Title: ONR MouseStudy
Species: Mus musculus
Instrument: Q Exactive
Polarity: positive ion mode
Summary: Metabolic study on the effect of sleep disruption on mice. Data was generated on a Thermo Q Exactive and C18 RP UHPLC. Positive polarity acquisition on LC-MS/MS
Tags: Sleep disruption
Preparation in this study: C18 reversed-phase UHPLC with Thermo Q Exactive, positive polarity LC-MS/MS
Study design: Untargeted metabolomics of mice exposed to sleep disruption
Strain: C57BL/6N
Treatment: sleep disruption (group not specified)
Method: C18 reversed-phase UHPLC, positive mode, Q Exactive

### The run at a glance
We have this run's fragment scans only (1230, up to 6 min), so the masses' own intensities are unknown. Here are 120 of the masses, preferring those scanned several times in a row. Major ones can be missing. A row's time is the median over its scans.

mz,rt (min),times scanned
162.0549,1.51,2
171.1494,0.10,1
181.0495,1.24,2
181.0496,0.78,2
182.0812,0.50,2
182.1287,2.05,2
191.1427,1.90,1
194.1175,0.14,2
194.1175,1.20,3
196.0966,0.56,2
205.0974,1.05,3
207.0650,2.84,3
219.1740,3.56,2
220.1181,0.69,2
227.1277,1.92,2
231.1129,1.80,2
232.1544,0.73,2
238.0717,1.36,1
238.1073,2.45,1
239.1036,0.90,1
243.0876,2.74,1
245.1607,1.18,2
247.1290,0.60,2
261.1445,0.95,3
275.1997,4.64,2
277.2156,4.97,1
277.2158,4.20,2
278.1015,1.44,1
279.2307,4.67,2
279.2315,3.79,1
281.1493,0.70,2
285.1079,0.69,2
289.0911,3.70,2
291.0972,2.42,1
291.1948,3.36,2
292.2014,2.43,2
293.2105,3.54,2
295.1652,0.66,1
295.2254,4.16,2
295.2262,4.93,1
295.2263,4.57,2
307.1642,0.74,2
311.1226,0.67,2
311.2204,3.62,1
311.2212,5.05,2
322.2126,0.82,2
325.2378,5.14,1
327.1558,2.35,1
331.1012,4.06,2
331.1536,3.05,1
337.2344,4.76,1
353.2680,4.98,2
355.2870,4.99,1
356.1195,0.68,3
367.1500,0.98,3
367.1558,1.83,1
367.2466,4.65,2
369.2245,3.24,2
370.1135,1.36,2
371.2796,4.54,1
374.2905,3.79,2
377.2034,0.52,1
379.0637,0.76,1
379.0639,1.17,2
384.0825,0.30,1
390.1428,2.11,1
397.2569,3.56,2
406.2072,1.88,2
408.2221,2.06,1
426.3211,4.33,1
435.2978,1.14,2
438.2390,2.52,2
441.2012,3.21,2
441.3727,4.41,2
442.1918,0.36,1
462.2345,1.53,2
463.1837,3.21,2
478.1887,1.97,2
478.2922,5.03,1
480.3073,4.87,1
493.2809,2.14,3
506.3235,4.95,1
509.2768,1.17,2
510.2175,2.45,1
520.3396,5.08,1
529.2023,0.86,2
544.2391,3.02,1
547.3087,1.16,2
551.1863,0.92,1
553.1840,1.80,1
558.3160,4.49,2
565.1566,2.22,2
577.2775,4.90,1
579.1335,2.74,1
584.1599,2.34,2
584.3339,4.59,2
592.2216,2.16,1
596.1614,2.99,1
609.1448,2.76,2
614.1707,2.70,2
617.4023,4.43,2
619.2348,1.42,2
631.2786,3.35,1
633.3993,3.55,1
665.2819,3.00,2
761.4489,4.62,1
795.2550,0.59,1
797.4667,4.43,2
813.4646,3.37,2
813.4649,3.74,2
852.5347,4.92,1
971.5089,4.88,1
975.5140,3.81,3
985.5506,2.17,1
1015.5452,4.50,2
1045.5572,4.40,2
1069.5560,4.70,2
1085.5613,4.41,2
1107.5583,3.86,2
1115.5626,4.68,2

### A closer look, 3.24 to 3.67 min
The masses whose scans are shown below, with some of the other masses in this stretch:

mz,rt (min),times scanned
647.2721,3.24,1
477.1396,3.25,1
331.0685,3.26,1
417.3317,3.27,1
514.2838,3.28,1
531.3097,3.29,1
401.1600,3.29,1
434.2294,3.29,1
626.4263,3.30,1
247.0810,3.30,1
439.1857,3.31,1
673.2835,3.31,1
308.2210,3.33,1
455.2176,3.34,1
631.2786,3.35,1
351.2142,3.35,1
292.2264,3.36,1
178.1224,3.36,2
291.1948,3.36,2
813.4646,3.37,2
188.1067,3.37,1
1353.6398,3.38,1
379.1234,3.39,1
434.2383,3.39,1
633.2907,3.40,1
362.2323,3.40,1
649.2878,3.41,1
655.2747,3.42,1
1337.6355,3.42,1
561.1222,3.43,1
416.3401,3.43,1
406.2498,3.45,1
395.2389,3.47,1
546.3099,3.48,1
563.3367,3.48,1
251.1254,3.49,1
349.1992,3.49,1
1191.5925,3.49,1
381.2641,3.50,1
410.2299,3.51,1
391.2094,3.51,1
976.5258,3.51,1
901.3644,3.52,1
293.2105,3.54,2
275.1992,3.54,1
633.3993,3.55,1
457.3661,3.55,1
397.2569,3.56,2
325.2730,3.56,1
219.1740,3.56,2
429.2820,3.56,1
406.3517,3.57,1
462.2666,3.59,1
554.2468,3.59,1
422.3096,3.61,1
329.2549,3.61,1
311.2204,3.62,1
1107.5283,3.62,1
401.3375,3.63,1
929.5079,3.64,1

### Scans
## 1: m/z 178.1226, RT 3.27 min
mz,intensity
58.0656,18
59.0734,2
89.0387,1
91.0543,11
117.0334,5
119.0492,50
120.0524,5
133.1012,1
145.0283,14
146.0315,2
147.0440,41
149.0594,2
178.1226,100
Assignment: C11H16NO+; most likely C11H16NO as [M]+. No structure assigned. Estimated probability 0.72.
Chance of each structure for C11H16NO [M]+:
31% (2-formylphenyl)methyl-trimethylazanium, C[N+](C)(C)Cc1ccccc1C=O
18% trimethyl(phenacyl)azanium, C[N+](C)(C)CC(=O)c1ccccc1
11% (3-formylphenyl)methyl-trimethylazanium, C[N+](C)(C)Cc1cccc(C=O)c1
40% other
Peak formulas, by exact mass:
58.0656 C3H8N+
91.0543 C7H7+ (C4H9NO lost)
119.0492 C8H7O+ (C3H9N lost)
178.1226 C11H16NO+ (precursor)

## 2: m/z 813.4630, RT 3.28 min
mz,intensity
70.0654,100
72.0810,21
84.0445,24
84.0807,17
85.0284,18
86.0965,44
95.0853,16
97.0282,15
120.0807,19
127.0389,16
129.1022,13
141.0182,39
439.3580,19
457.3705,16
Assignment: Low-mass fragments fit 120.0807 C8H10N+, 95.0853 C7H11+, 86.0965 C5H12N+, 85.0284 C4H5O2+, 84.0807 C5H10N+, 84.0445 C4H6NO+, 72.0810 C4H10N+, 70.0654 C4H8N+. Commonly read as 120.0807 (phenylalanine immonium), 86.0965 (leucine or isoleucine immonium), 84.0807 (lysine or pipecolate immonium), though other structures fit. No confident formula. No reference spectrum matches.

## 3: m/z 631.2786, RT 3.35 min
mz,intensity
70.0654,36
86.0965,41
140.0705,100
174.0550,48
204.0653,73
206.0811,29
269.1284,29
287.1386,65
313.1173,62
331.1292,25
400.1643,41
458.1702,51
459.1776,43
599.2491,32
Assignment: Tentatively C=CC1=C(C)C(=Cc2[nH]c(C3c4[nH]c(CC5NC(=O)C(C)=C5CCO)c(C)c4C(=O)C3C(=O)OC)c(CCC(=O)O)c2C)NC1=O or a related isomer (C34H38N4O8, [M+H]+). Estimated probability 0.52. Likely class: Tetrapyrroles and derivatives.
Chance of each structure for C34H38N4O8 [M+H]+:
38% C=CC1=C(C)C(=Cc2[nH]c(C3c4[nH]c(CC5NC(=O)C(C)=C5CCO)c(C)c4C(=O)C3C(=O)OC)c(CCC(=O)O)c2C)NC1=O
3% C=CC1=C(C)C(c2[nH]c(C3c4[nH]c(Cc5[nH]c(C=O)c(C)c5CCO)c(C)c4C(=O)C3C(=O)OC)c(CCC(=O)O)c2C)NC1=O
59% other
Peak formulas, by exact mass:
70.0654 C4H8N+
86.0965 C5H12N+
140.0705 C7H10NO2+
174.0550 C10H8NO2+
204.0653 C11H10NO3+
206.0811 C11H12NO3+
269.1284 C16H17N2O2+
287.1386 C16H19N2O3+
313.1173 C17H17N2O4+
331.1292 C17H19N2O5+
400.1643 C24H22N3O3+
458.1702 C26H24N3O5+
599.2491 C33H35N4O7+ (CH4O lost)

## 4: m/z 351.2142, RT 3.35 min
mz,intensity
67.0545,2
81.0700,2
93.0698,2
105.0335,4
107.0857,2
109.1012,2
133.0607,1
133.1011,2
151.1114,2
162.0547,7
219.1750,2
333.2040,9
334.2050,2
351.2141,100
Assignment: C20H31O5+; most likely C20H30O5 as [M+H]+. No structure assigned. This scan alone may not settle the call. Estimated probability 0.76.
Chance of each structure for C20H30O5 [M+H]+:
32% CC1C2=CC(=O)OC2(O)CC2C1C(O)CC1C(C)(CO)CCCC21C
3% Andrographolide, C=C1CCC2C(C)(CO)C(O)CCC2(C)C1CC=C1C(=O)OCC1O
65% other
Peak formulas, by exact mass:
67.0545 C5H7+
81.0700 C6H9+
93.0698 C7H9+
105.0335 C7H5O+
107.0857 C8H11+
109.1012 C8H13+
133.1011 C10H13+
151.1114 C10H15O+
219.1750 C15H23O+
333.2040 C20H29O4+ (H2O lost)
351.2141 C20H31O5+ (precursor)

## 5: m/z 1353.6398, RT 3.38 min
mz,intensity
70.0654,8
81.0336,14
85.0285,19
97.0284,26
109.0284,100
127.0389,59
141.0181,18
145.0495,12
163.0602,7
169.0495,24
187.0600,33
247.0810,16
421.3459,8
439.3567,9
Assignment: Ion formula probably C63H101O31+. This scan alone may not settle the call. Estimated probability 0.73.
Peak formulas, by exact mass:
81.0336 C5H5O+
85.0285 C4H5O2+
97.0284 C5H5O2+
109.0284 C6H5O2+
127.0389 C6H7O3+
141.0181 C6H5O4+
145.0495 C6H9O4+
163.0602 C6H11O5+
169.0495 C8H9O4+
187.0600 C8H11O5+
247.0810 C10H15O7+
421.3459 C30H45O+
439.3567 C30H47O2+

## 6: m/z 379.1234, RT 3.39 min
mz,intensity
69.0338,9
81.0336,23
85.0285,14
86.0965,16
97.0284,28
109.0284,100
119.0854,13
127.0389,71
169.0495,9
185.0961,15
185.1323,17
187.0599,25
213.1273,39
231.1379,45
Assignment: Low-mass fragments fit 119.0854 C9H11+, 86.0965 C5H12N+, 85.0285 C4H5O2+, 69.0338 C4H5O+. Commonly read as 86.0965 (leucine or isoleucine immonium), though other structures fit. No confident formula. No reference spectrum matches.

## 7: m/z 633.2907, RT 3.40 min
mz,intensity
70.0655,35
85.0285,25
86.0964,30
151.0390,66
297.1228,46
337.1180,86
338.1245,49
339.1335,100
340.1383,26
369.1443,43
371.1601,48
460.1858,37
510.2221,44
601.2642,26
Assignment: [M+H]+ of C34H40N4O8, probably C=CC1=C(C)C(Cc2[nH]c(C3c4[nH]c(CC5NC(=O)C(C)=C5CCO)c(C)c4C(=O)C3C(=O)OC)c(CCC(=O)O)c2C)NC1=O. Estimated probability 0.71.
Chance of each structure for C34H40N4O8 [M+H]+:
71% C=CC1=C(C)C(Cc2[nH]c(C3c4[nH]c(CC5NC(=O)C(C)=C5CCO)c(C)c4C(=O)C3C(=O)OC)c(CCC(=O)O)c2C)NC1=O
29% other
Peak formulas, by exact mass:
70.0655 C4H8N+
85.0285 C4H5O2+
86.0964 C5H12N+
151.0390 C8H7O3+
297.1228 C17H17N2O3+
337.1180 C19H17N2O4+
338.1245 C16H20NO7+
339.1335 C19H19N2O4+
369.1443 C20H21N2O5+
371.1601 C20H23N2O5+
460.1858 C26H26N3O5+
510.2221 C27H32N3O7+
601.2642 C33H37N4O7+ (CH4O lost)

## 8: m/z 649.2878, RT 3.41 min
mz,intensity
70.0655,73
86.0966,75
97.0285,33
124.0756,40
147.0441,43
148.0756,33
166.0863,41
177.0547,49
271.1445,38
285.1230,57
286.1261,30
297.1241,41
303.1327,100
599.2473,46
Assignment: Low-mass fragments fit 86.0966 C5H12N+, 70.0655 C4H8N+. Commonly read as 70.0655 (proline immonium), though other structures fit. No confident formula. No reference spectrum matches.

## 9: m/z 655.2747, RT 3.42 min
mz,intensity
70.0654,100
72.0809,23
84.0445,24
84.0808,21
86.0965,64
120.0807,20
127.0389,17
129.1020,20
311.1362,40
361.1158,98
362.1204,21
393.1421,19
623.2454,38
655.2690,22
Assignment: Elutes with scan 7, and the two masses fit one molecule, C34H40N4O8, as [M+H]+ there and [M+Na]+ here. That would make the ion C34H40N4NaO8+.
Chance of each structure for C34H40N4O8 [M+Na]+:
44% C=CC1=C(C)C(Cc2[nH]c(C3c4[nH]c(CC5NC(=O)C(C)=C5CCO)c(C)c4C(=O)C3C(=O)OC)c(CCC(=O)O)c2C)NC1=O
56% other
Peak formulas, by exact mass:
70.0654 C4H8N+
72.0809 C4H10N+
84.0445 C4H6NO+
84.0808 C5H10N+
86.0965 C5H12N+
120.0807 C8H10N+
127.0389 C6H7O3+
129.1020 C6H13N2O+
623.2454 C33H36N4NaO7+ (CH4O lost)
655.2690 C34H40N4NaO8+ (precursor)

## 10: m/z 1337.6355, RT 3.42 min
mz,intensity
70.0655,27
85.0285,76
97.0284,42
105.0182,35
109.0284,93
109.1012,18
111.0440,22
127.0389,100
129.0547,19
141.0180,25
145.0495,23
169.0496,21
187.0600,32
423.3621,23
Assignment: Low-mass fragments fit 109.1012 C8H13+, 105.0182 C3H5O4+, 85.0285 C4H5O2+, 70.0655 C4H8N+. Commonly read as 70.0655 (proline immonium), though other structures fit. No confident formula. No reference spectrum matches.

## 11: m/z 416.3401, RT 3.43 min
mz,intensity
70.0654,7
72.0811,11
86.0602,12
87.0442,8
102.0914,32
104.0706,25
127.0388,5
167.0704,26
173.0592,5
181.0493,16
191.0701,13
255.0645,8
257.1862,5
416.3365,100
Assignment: Ion formula probably C23H46NO5+. Estimated probability 0.70.
Peak formulas, by exact mass:
70.0654 C4H8N+
72.0811 C4H10N+
86.0602 C4H8NO+
87.0442 C4H7O2+
102.0914 C5H12NO+
104.0706 C4H10NO2+
127.0388 C6H7O3+
167.0704 C9H11O3+
416.3365 C23H46NO5+ (precursor)

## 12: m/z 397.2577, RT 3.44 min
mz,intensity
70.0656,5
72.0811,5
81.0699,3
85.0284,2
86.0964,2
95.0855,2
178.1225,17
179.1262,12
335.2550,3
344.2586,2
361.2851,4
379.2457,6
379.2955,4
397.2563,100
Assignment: Losses from the precursor: H2O to 379.2457. Low-mass fragments fit 95.0855 C7H11+, 86.0964 C5H12N+, 85.0284 C4H5O2+, 81.0699 C6H9+, 72.0811 C4H10N+, 70.0656 C4H8N+. Commonly read as 70.0656 (proline immonium), though other structures fit. No confident formula. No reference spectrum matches.

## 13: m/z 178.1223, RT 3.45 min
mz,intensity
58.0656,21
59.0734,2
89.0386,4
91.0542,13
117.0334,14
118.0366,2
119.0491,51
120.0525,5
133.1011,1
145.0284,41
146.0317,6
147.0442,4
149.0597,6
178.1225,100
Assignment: C11H16NO+; most likely C11H16NO as [M]+. No structure assigned. Estimated probability 0.83.
Chance of each structure for C11H16NO [M]+:
28% (3-formylphenyl)methyl-trimethylazanium, C[N+](C)(C)Cc1cccc(C=O)c1
17% trimethyl(phenacyl)azanium, C[N+](C)(C)CC(=O)c1ccccc1
10% (2-formylphenyl)methyl-trimethylazanium, C[N+](C)(C)Cc1ccccc1C=O
4% (4-formylphenyl)methyl-trimethylazanium, C[N+](C)(C)Cc1ccc(C=O)cc1
41% other
Peak formulas, by exact mass:
58.0656 C3H8N+
89.0386 C7H5+ (C4H11NO lost)
91.0542 C7H7+ (C4H9NO lost)
119.0491 C8H7O+ (C3H9N lost)
178.1225 C11H16NO+ (precursor)

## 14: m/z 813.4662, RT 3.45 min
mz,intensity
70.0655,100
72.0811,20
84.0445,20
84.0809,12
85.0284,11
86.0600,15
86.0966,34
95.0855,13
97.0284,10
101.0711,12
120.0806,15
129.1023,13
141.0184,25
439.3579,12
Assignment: Low-mass fragments fit 120.0806 C8H10N+, 101.0711 C4H9N2O+, 95.0855 C7H11+, 86.0966 C5H12N+, 86.0600 C4H8NO+, 85.0284 C4H5O2+, 84.0809 C5H10N+, 84.0445 C4H6NO+, 72.0811 C4H10N+, 70.0655 C4H8N+. Commonly read as 120.0806 (phenylalanine immonium), 86.0966 (leucine or isoleucine immonium), 84.0445 (glutamate or glutamine fragment), though other structures fit. No confident formula. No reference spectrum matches.

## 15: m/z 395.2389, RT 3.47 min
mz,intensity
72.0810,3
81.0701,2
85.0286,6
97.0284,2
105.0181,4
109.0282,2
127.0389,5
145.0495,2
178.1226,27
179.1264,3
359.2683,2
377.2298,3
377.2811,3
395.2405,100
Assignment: Ion formula probably C20H36NaO6+. This scan alone may not settle the call.

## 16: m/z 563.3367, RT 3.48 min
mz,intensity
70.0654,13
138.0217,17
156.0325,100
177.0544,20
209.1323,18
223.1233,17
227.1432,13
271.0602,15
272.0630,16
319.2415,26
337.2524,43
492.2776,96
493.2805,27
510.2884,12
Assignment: [M+NH4]+ of C27H47NO8S; best candidate, uncertain: CC(CCC(=O)NC(CO)CS(=O)(=O)O)C1CCC2C3C(O)CC4CC(O)CCC4(C)C3CC(O)C12C. Estimated probability 0.50.
Chance of each structure for C27H47NO8S [M+NH4]+:
50% CC(CCC(=O)NC(CO)CS(=O)(=O)O)C1CCC2C3C(O)CC4CC(O)CCC4(C)C3CC(O)C12C
6% CC(CCC(=O)NCC(O)CS(=O)(=O)O)C1CCC2C3C(O)CC4CC(O)CCC4(C)C3CC(O)C12C (in silico)
44% other
Peak formulas, by exact mass:
70.0654 C4H8N+
138.0217 C3H8NO3S+
156.0325 C3H10NO4S+
177.0544 C10H9O3+
223.1233 C15H15N2+
227.1432 C16H19O+
492.2776 C27H42NO5S+
510.2884 C27H44NO6S+ (2 H2O + NH3 lost)

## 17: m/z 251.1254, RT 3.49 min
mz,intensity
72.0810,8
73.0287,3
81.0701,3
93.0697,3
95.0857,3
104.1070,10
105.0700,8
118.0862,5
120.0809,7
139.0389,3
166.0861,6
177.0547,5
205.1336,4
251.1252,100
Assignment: Low-mass fragments fit 120.0809 C8H10N+, 118.0862 C5H12NO2+, 104.1070 C5H14NO+, 95.0857 C7H11+, 93.0697 C7H9+, 81.0701 C6H9+, 73.0287 C3H5O2+, 72.0810 C4H10N+. Commonly read as 120.0809 (phenylalanine immonium), 104.1070 (choline), though other structures fit. No confident formula. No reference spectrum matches.

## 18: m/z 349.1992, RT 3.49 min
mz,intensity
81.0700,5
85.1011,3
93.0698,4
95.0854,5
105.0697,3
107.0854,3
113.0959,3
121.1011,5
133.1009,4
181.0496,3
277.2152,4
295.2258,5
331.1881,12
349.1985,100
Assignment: C20H29O5+; most likely C20H28O5 as [M+H]+. No structure assigned. This scan alone may not settle the call. Estimated probability 0.85.
Peak formulas, by exact mass:
81.0700 C6H9+
85.1011 C6H13+
93.0698 C7H9+
95.0854 C7H11+
105.0697 C8H9+
107.0854 C8H11+
113.0959 C7H13O+
121.1011 C9H13+
133.1009 C10H13+
181.0496 C9H9O4+
277.2152 C18H29O2+ (C2O3 lost)
349.1985 C20H29O5+ (precursor)

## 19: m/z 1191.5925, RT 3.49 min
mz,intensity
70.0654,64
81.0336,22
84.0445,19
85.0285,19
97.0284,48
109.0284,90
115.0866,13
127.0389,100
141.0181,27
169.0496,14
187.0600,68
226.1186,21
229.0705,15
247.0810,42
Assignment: Low-mass fragments fit 115.0866 C5H11N2O+, 85.0285 C4H5O2+, 84.0445 C4H6NO+, 70.0654 C4H8N+. Commonly read as 84.0445 (glutamate or glutamine fragment), 70.0654 (proline immonium), though other structures fit. No confident formula. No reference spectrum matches.

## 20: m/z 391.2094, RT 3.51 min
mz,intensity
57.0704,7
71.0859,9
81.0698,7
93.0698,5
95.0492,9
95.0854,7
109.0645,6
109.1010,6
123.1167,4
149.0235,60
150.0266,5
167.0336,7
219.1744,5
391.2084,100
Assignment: Ion formula probably C20H32NaO6+. Estimated probability 0.67.
Peak formulas, by exact mass:
57.0704 C4H9+
71.0859 C5H11+
81.0698 C6H9+
93.0698 C7H9+
95.0492 C6H7O+
95.0854 C7H11+
109.0645 C7H9O+
109.1010 C8H13+
123.1167 C9H15+
149.0235 C8H5O3+
167.0336 C8H7O4+
219.1744 C15H23O+
391.2084 C20H32NaO6+ (precursor)

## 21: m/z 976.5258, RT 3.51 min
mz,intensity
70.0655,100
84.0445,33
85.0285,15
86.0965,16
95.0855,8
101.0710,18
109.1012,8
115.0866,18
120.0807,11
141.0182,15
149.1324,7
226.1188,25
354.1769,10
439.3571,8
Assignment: Low-mass fragments fit 149.1324 C11H17+, 120.0807 C8H10N+, 115.0866 C5H11N2O+, 109.1012 C8H13+, 101.0710 C4H9N2O+, 95.0855 C7H11+, 86.0965 C5H12N+, 85.0285 C4H5O2+, 84.0445 C4H6NO+, 70.0655 C4H8N+. Commonly read as 86.0965 (leucine or isoleucine immonium), 84.0445 (glutamate or glutamine fragment), 70.0655 (proline immonium), though other structures fit. No confident formula. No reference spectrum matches.

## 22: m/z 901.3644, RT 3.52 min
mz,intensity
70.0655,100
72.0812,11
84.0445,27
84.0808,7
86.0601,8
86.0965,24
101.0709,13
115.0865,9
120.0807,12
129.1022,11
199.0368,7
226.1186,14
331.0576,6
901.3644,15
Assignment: Low-mass fragments fit 120.0807 C8H10N+, 115.0865 C5H11N2O+, 101.0709 C4H9N2O+, 86.0965 C5H12N+, 86.0601 C4H8NO+, 84.0808 C5H10N+, 84.0445 C4H6NO+, 72.0812 C4H10N+, 70.0655 C4H8N+. Commonly read as 86.0965 (leucine or isoleucine immonium), 84.0445 (glutamate or glutamine fragment), 70.0655 (proline immonium), though other structures fit. No confident formula. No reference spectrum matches.

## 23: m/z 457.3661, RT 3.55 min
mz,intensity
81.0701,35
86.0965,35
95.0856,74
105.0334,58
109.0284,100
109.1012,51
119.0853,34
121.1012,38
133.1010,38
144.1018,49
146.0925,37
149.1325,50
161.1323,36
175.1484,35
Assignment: Low-mass fragments fit 161.1323 C12H17+, 149.1325 C11H17+, 133.1010 C10H13+, 121.1012 C9H13+, 119.0853 C9H11+, 109.1012 C8H13+, 95.0856 C7H11+, 86.0965 C5H12N+, 81.0701 C6H9+. Commonly read as 86.0965 (leucine or isoleucine immonium), though other structures fit. No confident formula. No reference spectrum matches.

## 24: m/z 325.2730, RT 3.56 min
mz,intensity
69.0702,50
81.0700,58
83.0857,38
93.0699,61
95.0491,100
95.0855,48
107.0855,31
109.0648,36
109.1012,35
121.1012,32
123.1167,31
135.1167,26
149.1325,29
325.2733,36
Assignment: Low-mass fragments fit 149.1325 C11H17+, 135.1167 C10H15+, 123.1167 C9H15+, 121.1012 C9H13+, 109.1012 C8H13+, 107.0855 C8H11+, 95.0855 C7H11+, 93.0699 C7H9+, 83.0857 C6H11+, 81.0700 C6H9+, 69.0702 C5H9+. No confident formula. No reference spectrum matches.

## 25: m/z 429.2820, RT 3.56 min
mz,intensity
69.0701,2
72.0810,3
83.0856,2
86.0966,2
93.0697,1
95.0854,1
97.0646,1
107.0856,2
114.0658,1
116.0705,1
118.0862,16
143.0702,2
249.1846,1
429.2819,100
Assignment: Low-mass fragments fit 118.0862 C5H12NO2+, 116.0705 C5H10NO2+, 114.0658 C4H8N3O+, 107.0856 C8H11+, 95.0854 C7H11+, 93.0697 C7H9+, 86.0966 C5H12N+, 83.0856 C6H11+, 72.0810 C4H10N+, 69.0701 C5H9+. No confident formula. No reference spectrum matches.

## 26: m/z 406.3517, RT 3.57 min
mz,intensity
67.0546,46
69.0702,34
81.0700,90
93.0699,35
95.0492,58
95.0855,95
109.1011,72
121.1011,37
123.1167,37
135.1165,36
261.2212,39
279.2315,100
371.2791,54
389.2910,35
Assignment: Low-mass fragments fit 135.1165 C10H15+, 123.1167 C9H15+, 121.1011 C9H13+, 109.1011 C8H13+, 95.0855 C7H11+, 93.0699 C7H9+, 81.0700 C6H9+, 69.0702 C5H9+, 67.0546 C5H7+. Ranked ion formulas (unconfirmed): C22H48NO5+, score 0.16. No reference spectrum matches.

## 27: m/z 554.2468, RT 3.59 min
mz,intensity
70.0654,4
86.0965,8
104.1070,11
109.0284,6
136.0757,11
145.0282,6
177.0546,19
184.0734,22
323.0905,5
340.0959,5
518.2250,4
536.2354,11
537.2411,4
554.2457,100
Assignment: Losses from the precursor: H2O to 536.2354, 2 H2O to 518.2250. Low-mass fragments fit 104.1070 C5H14NO+, 86.0965 C5H12N+, 70.0654 C4H8N+. Commonly read as 104.1070 (choline), 70.0654 (proline immonium), though other structures fit. Ranked ion formulas (unconfirmed): C27H37N3NaO8+, score 0.24. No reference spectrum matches.

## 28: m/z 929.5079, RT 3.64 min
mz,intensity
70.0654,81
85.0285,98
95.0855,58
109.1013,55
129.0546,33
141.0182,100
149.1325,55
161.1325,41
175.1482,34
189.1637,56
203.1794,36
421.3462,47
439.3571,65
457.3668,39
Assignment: Low-mass fragments fit 161.1325 C12H17+, 149.1325 C11H17+, 109.1013 C8H13+, 95.0855 C7H11+, 85.0285 C4H5O2+, 70.0654 C4H8N+. Commonly read as 70.0654 (proline immonium), though other structures fit. No confident formula. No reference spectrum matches.

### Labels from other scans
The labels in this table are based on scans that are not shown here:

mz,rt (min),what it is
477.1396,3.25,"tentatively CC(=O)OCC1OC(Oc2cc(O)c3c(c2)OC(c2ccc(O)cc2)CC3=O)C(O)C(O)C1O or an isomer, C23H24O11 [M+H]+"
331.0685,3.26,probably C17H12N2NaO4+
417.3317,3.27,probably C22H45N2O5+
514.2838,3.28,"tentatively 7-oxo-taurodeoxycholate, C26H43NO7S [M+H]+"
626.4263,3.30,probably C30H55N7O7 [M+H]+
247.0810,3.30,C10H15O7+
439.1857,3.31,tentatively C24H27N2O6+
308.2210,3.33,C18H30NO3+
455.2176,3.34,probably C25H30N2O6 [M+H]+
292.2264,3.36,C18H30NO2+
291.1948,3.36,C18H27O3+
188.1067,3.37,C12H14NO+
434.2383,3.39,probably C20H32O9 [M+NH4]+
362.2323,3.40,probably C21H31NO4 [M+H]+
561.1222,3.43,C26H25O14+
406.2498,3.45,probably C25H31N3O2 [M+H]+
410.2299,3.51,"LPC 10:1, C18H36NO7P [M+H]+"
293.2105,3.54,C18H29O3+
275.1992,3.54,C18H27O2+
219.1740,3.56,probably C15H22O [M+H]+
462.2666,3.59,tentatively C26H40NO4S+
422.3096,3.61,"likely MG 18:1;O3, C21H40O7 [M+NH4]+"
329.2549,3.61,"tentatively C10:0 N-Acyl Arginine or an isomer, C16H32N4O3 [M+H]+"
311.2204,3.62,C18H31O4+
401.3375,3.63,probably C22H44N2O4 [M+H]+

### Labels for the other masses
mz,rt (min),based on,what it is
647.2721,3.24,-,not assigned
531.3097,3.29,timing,probably [M+NH4]+ of the molecule that gives 514.2838 (tentatively 7-oxo-taurodeoxycholate)
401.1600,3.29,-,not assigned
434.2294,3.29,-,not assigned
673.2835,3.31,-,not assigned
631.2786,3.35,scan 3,"tentatively C=CC1=C(C)C(=Cc2[nH]c(C3c4[nH]c(CC5NC(=O)C(C)=C5CCO)c(C)c4C(=O)C3C(=O)OC)c(CCC(=O)O)c2C)NC1=O or an isomer, C34H38N4O8 [M+H]+"
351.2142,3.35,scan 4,probably C20H30O5 [M+H]+
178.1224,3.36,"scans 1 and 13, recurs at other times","probably C11H16NO [M]+ (perhaps background, or a peak's tail)"
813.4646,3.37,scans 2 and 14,not assigned
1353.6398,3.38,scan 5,tentatively C63H101O31+
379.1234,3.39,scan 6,not assigned
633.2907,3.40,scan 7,"likely C=CC1=C(C)C(Cc2[nH]c(C3c4[nH]c(CC5NC(=O)C(C)=C5CCO)c(C)c4C(=O)C3C(=O)OC)c(CCC(=O)O)c2C)NC1=O, C34H40N4O8 [M+H]+"
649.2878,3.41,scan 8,not assigned
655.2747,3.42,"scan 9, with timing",probably [M+Na]+ of the molecule that gives 633.2907 (C34H40N4O8)
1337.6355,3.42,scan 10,not assigned
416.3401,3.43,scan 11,tentatively C23H46NO5+
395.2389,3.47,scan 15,tentatively C20H36NaO6+
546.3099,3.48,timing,probably [M+H]+ of the molecule that gives 563.3367 (C27H47NO8S)
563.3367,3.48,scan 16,"tentatively CC(CCC(=O)NC(CO)CS(=O)(=O)O)C1CCC2C3C(O)CC4CC(O)CCC4(C)C3CC(O)C12C, C27H47NO8S [M+NH4]+"
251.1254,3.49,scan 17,not assigned
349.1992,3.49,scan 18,probably C20H28O5 [M+H]+
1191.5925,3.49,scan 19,not assigned
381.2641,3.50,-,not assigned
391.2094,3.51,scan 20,tentatively C20H32NaO6+
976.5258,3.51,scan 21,not assigned
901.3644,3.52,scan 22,not assigned
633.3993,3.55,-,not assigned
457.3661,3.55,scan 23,not assigned
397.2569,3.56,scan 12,not assigned
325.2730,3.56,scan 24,not assigned
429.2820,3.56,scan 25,not assigned
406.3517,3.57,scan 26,not assigned
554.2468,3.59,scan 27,not assigned
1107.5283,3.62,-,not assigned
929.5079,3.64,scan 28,not assigned

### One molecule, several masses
- At 3.28 min, 2 masses probably come from one molecule, tentatively 7-oxo-taurodeoxycholate (C26H43NO7S): 514.2838 [M+H]+ and 531.3097 [M+NH4]+.
- At 3.40 min, 2 masses probably come from one molecule, likely C=CC1=C(C)C(Cc2[nH]c(C3c4[nH]c(CC5NC(=O)C(C)=C5CCO)c(C)c4C(=O)C3C(=O)OC)c(CCC(=O)O)c2C)NC1=O (C34H40N4O8): 633.2907 [M+H]+ and 655.2747 [M+Na]+.
- At 3.48 min, 2 masses probably come from one molecule, tentatively CC(CCC(=O)NC(CO)CS(=O)(=O)O)C1CCC2C3C(O)CC4CC(O)CCC4(C)C3CC(O)C12C (C27H47NO8S): 563.3367 [M+NH4]+ and 546.3099 [M+H]+.